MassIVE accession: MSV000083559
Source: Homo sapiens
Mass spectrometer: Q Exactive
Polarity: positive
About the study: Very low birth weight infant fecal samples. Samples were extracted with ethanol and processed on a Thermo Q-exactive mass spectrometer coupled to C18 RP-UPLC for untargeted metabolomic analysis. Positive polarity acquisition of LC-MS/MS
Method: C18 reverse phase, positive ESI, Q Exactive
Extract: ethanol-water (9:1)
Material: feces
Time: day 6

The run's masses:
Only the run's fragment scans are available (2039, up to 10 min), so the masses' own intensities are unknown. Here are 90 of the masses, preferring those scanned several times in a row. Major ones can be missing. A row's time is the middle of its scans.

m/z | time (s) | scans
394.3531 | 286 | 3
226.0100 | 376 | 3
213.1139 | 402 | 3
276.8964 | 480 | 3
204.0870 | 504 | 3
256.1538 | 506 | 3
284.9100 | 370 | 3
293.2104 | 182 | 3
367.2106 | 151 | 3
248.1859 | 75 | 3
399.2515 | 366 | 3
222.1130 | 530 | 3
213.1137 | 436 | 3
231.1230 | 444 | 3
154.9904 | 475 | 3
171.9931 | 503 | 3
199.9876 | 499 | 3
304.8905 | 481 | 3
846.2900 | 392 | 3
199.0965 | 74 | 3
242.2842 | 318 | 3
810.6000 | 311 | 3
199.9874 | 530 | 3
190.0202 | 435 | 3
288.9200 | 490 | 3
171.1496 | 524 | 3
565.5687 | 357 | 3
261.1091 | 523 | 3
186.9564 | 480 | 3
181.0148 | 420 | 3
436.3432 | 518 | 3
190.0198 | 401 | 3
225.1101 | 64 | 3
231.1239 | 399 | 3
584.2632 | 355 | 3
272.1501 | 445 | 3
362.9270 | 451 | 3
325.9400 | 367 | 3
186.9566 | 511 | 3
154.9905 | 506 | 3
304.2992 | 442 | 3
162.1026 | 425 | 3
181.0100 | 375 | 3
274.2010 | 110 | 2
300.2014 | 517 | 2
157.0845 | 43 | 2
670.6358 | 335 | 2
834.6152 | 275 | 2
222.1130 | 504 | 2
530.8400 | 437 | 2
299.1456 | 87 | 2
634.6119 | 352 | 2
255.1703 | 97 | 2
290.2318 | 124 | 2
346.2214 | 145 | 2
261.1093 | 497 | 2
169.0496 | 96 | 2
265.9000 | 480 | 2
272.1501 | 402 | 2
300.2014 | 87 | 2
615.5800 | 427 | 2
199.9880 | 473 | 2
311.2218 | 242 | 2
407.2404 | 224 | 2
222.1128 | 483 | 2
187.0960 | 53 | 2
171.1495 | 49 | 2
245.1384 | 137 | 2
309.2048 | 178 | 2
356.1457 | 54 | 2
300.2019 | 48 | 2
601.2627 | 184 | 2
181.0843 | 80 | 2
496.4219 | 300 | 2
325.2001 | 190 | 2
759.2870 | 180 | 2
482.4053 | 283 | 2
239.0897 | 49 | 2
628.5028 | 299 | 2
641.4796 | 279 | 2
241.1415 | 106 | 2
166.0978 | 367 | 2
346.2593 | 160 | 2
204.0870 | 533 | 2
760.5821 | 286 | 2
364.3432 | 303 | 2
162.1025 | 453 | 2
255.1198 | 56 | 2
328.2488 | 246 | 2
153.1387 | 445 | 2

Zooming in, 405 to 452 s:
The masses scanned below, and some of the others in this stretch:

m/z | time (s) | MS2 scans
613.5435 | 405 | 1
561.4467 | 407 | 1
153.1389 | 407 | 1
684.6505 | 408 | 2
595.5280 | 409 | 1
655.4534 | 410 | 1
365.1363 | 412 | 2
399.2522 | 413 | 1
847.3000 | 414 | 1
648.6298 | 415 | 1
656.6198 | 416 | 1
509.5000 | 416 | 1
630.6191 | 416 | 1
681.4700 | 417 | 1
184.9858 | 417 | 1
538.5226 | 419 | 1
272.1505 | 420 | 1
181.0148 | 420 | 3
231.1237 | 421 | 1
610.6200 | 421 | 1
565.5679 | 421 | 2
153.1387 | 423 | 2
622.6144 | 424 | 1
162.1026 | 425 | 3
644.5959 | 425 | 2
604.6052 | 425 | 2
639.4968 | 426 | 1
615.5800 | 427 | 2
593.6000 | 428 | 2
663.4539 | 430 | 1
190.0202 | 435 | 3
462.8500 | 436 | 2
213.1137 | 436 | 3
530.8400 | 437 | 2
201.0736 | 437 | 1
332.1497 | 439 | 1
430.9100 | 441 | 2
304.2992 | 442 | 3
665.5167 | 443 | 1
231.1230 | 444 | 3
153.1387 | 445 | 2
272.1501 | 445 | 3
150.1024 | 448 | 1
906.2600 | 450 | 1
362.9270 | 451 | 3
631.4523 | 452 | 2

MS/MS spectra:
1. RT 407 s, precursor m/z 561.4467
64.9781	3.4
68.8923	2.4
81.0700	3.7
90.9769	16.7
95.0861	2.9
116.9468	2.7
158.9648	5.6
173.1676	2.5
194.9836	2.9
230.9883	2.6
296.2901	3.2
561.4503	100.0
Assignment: Small ions: 95.0861 C7H11+, 81.0700 C6H9+. Formula: undetermined. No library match.

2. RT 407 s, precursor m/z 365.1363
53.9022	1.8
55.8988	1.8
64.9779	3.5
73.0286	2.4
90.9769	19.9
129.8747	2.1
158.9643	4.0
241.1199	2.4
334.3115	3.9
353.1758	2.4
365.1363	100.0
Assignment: The ion is C20H22NaO5+. Another ion of the same compound would help confirm this.

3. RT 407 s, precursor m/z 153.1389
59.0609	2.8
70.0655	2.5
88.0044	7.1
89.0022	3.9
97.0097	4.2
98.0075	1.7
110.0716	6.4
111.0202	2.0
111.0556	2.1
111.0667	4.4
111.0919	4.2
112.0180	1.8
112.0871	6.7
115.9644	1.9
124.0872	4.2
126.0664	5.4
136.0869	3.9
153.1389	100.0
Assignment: Ion formula probably C9H17N2+. This scan alone may not settle the call.

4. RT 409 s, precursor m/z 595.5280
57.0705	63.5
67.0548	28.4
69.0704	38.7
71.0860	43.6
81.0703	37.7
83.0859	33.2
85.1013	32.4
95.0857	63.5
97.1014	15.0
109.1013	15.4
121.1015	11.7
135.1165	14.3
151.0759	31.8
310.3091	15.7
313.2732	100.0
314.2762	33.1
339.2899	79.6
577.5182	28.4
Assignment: C37H71O5+; most likely C37H70O5 as [M+H]+. No structure assigned. Estimated probability 0.95. Class: Glycerolipids.
Assigned peaks: 577.5182 = C37H69O4+ | 339.2899 = C21H39O3+ | 313.2732 = C19H37O3+ | 151.0759 = C9H11O2+ | 135.1165 = C10H15+ | 121.1015 = C9H13+ | 109.1013 = C8H13+ | 97.1014 = C7H13+ | 95.0857 = C7H11+ | 85.1013 = C6H13+ | 83.0859 = C6H11+ | 81.0703 = C6H9+ | 71.0860 = C5H11+ | 69.0704 = C5H9+ | 67.0548 = C5H7+ | 57.0705 = C4H9+

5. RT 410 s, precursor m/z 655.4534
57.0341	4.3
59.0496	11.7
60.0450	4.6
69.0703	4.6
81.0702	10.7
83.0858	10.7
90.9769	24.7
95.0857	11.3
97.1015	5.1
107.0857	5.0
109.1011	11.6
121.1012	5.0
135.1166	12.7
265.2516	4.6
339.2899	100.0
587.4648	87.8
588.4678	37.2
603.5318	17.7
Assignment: Small ions: 135.1166 C10H15+, 109.1011 C8H13+, 97.1015 C7H13+, 95.0857 C7H11+, 83.0858 C6H11+, 81.0702 C6H9+, 59.0496 C3H7O+. Formula: undetermined. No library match.

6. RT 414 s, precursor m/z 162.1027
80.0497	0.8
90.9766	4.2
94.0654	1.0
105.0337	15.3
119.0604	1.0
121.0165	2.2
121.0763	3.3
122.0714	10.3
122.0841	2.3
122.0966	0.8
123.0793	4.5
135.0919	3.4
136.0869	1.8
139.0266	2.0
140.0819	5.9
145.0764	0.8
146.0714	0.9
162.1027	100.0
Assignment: C9H12N3+; most likely C9H11N3 as [M+H]+. No structure assigned.

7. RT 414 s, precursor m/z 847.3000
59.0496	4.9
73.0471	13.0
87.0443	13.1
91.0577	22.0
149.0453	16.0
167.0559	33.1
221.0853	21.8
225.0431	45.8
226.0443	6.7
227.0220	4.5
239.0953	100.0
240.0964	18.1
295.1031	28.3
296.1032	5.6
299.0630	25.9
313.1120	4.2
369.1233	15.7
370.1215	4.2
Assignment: Reads as siloxane background ion. Estimated probability 0.95.

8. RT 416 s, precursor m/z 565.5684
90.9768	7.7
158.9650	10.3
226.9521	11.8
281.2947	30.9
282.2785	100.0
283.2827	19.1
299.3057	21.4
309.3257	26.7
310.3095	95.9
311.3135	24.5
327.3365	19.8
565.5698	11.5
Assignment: [M+H]+ of C36H72N2O2; probably N-[2-(hexadecanoylamino)ethyl]octadecanamide, CCCCCCCCCCCCCCCCCC(=O)NCCNC(=O)CCCCCCCCCCCCCCC or a near isomer. Estimated probability 0.73. Class: Fatty Acyls.
Assigned peaks: 565.5698 = precursor | 327.3365 = C20H43N2O+ | 310.3095 = C20H40NO+ | 309.3257 = C20H41N2+ | 299.3057 = C18H39N2O+ | 282.2785 = C18H36NO+ | 281.2947 = C18H37N2+

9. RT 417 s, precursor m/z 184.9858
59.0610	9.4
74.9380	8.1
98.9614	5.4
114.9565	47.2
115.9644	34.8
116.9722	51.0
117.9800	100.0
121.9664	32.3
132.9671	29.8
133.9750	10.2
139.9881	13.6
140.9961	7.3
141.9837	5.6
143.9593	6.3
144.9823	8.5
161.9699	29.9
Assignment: Reads as inorganic or metal-containing ion. Estimated probability 0.80.

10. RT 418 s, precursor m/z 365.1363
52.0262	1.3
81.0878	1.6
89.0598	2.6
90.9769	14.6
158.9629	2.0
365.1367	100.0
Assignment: Ion formula probably C20H22NaO5+. Another ion of the same compound would help confirm this.

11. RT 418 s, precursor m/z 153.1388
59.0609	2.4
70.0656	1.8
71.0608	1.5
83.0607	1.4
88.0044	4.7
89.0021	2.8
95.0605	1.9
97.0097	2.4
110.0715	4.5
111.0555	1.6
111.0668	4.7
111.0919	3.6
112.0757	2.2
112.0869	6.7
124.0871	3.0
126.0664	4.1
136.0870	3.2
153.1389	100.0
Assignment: Ion formula probably C9H17N2+. This scan alone may not settle the call.

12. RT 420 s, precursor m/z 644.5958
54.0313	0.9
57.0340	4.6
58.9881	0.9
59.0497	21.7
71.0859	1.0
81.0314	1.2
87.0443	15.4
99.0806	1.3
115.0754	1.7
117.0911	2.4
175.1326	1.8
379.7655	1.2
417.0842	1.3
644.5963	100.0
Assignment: Probably Cer 40:1;O2, C40H79NO3, as [M+Na]+. Another ion of the same compound would help confirm this. Estimated probability 0.82.
Assigned peaks: 644.5963 = precursor | 175.1326 = C9H19O3+ | 117.0911 = C6H13O2+ | 115.0754 = C6H11O2+ | 99.0806 = C6H11O+ | 87.0443 = C4H7O2+ | 81.0314 = C3H6NaO+ | 71.0859 = C5H11+ | 59.0497 = C3H7O+ | 57.0340 = C3H5O+ | 54.0313 = CH5NNa+

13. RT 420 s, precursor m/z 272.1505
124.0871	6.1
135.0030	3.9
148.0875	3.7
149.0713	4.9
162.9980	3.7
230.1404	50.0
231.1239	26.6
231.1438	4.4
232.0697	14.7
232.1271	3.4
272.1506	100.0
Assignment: Ion formula probably C14H18N5O+. Another ion of the same compound would help confirm this. Estimated probability 0.79.
Assigned peaks: 272.1506 = precursor | 231.1239 = C12H15N4O+ | 230.1404 = C12H16N5+ | 149.0713 = C8H9N2O+ | 148.0875 = C8H10N3+ | 124.0871 = C6H10N3+

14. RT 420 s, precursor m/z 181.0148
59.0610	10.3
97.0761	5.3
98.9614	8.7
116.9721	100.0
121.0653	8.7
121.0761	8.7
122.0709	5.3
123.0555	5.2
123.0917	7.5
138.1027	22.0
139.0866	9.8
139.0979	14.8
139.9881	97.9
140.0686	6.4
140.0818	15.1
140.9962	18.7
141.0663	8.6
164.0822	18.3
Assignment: Likely nickel adduct ion: NiC6H9N3+. Estimated probability 0.54.

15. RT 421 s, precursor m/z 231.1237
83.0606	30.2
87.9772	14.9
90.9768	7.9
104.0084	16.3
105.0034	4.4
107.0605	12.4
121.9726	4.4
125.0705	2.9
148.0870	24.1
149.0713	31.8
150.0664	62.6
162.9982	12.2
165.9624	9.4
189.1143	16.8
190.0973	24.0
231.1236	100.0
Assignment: The ion is C12H15N4O+. This scan alone may not settle the call. Estimated probability 0.91.
Assigned peaks: 231.1236 = precursor | 190.0973 = C10H12N3O+ | 189.1143 = C10H13N4+ | 150.0664 = C7H8N3O+ | 149.0713 = C8H9N2O+ | 148.0870 = C8H10N3+ | 125.0705 = C6H9N2O+ | 107.0605 = C6H7N2+ | 83.0606 = C4H7N2+

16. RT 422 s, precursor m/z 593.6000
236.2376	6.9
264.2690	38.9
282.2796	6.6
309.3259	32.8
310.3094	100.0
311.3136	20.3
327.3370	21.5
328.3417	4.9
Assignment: C38H77N2O2+; most likely C38H76N2O2 as [M+H]+. No structure assigned. Estimated probability 0.97.
Assigned peaks: 327.3370 = C20H43N2O+ | 310.3094 = C20H40NO+ | 309.3259 = C20H41N2+ | 282.2796 = C18H36NO+ | 264.2690 = C18H34N+ | 236.2376 = C16H30N+
Ranked candidates for C38H76N2O2 [M+H]+: CCCCCCCCCCCCCCCCCC(=O)NCCNC(=O)CCCCCCCCCCCCCCCCC 0.43 | N-(2-aminoethyl)-N-octadecanoyloctadecanamide, CCCCCCCCCCCCCCCCCC(=O)N(CCN)C(=O)CCCCCCCCCCCCCCCCC 0.12 | not listed 0.45

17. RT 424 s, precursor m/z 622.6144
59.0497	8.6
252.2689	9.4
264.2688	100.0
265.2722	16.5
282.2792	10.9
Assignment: Elutes with scan 12, and together they fit one molecule, C40H79NO3, as [M+Na]+ there and [M+H]+ here. ceramide; Cer 18:1;O2/22:0; C40H79NO3; [M+H]+.
Assigned peaks: 282.2792 = C18H36NO+ | 264.2688 = C18H34N+ | 252.2689 = C17H34N+ | 59.0497 = C3H7O+

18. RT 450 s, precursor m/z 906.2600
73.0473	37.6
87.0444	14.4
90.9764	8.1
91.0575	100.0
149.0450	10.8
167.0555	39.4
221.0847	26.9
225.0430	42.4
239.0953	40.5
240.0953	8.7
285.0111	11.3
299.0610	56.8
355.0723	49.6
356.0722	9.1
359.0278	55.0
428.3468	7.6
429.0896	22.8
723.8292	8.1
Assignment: Reads as siloxane background ion. Estimated probability 0.95.

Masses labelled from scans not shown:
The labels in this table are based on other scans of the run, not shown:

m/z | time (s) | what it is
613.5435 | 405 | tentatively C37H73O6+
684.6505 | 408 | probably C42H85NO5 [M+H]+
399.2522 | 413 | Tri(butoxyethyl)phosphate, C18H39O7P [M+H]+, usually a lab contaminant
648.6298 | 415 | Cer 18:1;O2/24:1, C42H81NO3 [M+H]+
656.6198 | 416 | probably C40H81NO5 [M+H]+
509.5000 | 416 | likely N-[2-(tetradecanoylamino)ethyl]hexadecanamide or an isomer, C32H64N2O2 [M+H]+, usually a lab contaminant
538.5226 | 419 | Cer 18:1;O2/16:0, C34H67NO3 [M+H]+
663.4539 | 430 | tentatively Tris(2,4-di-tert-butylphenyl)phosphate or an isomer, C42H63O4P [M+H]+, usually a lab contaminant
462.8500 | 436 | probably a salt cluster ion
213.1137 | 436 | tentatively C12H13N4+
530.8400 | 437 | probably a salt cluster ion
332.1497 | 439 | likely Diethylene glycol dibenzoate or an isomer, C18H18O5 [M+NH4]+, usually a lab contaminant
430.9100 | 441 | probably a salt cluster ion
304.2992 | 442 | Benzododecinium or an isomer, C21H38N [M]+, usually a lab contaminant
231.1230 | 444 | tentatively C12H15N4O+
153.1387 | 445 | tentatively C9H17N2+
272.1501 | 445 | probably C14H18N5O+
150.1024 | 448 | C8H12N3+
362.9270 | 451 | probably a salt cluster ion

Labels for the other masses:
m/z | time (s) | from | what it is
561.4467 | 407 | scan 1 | unassigned
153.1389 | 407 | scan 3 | tentatively C9H17N2+
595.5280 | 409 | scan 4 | probably C37H70O5 [M+H]+
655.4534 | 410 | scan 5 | unassigned
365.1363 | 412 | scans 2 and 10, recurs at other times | probably C20H22NaO5+ (perhaps background, or a peak's tail)
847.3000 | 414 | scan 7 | probably a siloxane background ion
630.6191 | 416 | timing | probably [M+H-H2O]+ of the molecule that gives 648.6298 (Cer 18:1;O2/24:1)
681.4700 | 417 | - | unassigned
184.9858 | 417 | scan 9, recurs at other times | probably an inorganic or metal-containing ion (perhaps background, or a peak's tail)
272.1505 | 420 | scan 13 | tentatively C14H18N5O+
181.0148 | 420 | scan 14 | probably a nickel adduct ion
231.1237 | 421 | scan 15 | probably C12H15N4O+
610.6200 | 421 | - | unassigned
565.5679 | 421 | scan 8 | likely N-[2-(hexadecanoylamino)ethyl]octadecanamide or an isomer, C36H72N2O2 [M+H]+, usually a lab contaminant
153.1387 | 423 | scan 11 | tentatively C9H17N2+
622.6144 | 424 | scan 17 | Cer 18:1;O2/22:0, C40H79NO3 [M+H]+
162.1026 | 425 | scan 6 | probably C9H11N3 [M+H]+
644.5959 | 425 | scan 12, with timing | probably [M+Na]+ of the molecule that gives 622.6144 (Cer 18:1;O2/22:0)
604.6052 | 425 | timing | probably [M+H-H2O]+ of the molecule that gives 622.6144 (Cer 18:1;O2/22:0)
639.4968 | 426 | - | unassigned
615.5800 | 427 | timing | probably [M+Na]+ of the molecule that gives 593.6000 (C38H76N2O2)
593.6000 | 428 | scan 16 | probably C38H76N2O2 [M+H]+
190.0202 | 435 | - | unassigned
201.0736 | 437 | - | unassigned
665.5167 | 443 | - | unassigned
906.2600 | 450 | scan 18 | probably a siloxane background ion
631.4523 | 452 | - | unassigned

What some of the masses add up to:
- At 415 s, 2 masses probably come from one molecule, Cer 18:1;O2/24:1 (C42H81NO3): 648.6298 [M+H]+ and 630.6191 [M+H-H2O]+.
- At 424 s, 3 masses probably come from one molecule, Cer 18:1;O2/22:0 (C40H79NO3): 622.6144 [M+H]+, 644.5959 [M+Na]+ and 604.6052 [M+H-H2O]+.
- At 428 s, 2 masses probably come from one molecule, C38H76N2O2: 593.6000 [M+H]+ and 615.5800 [M+Na]+.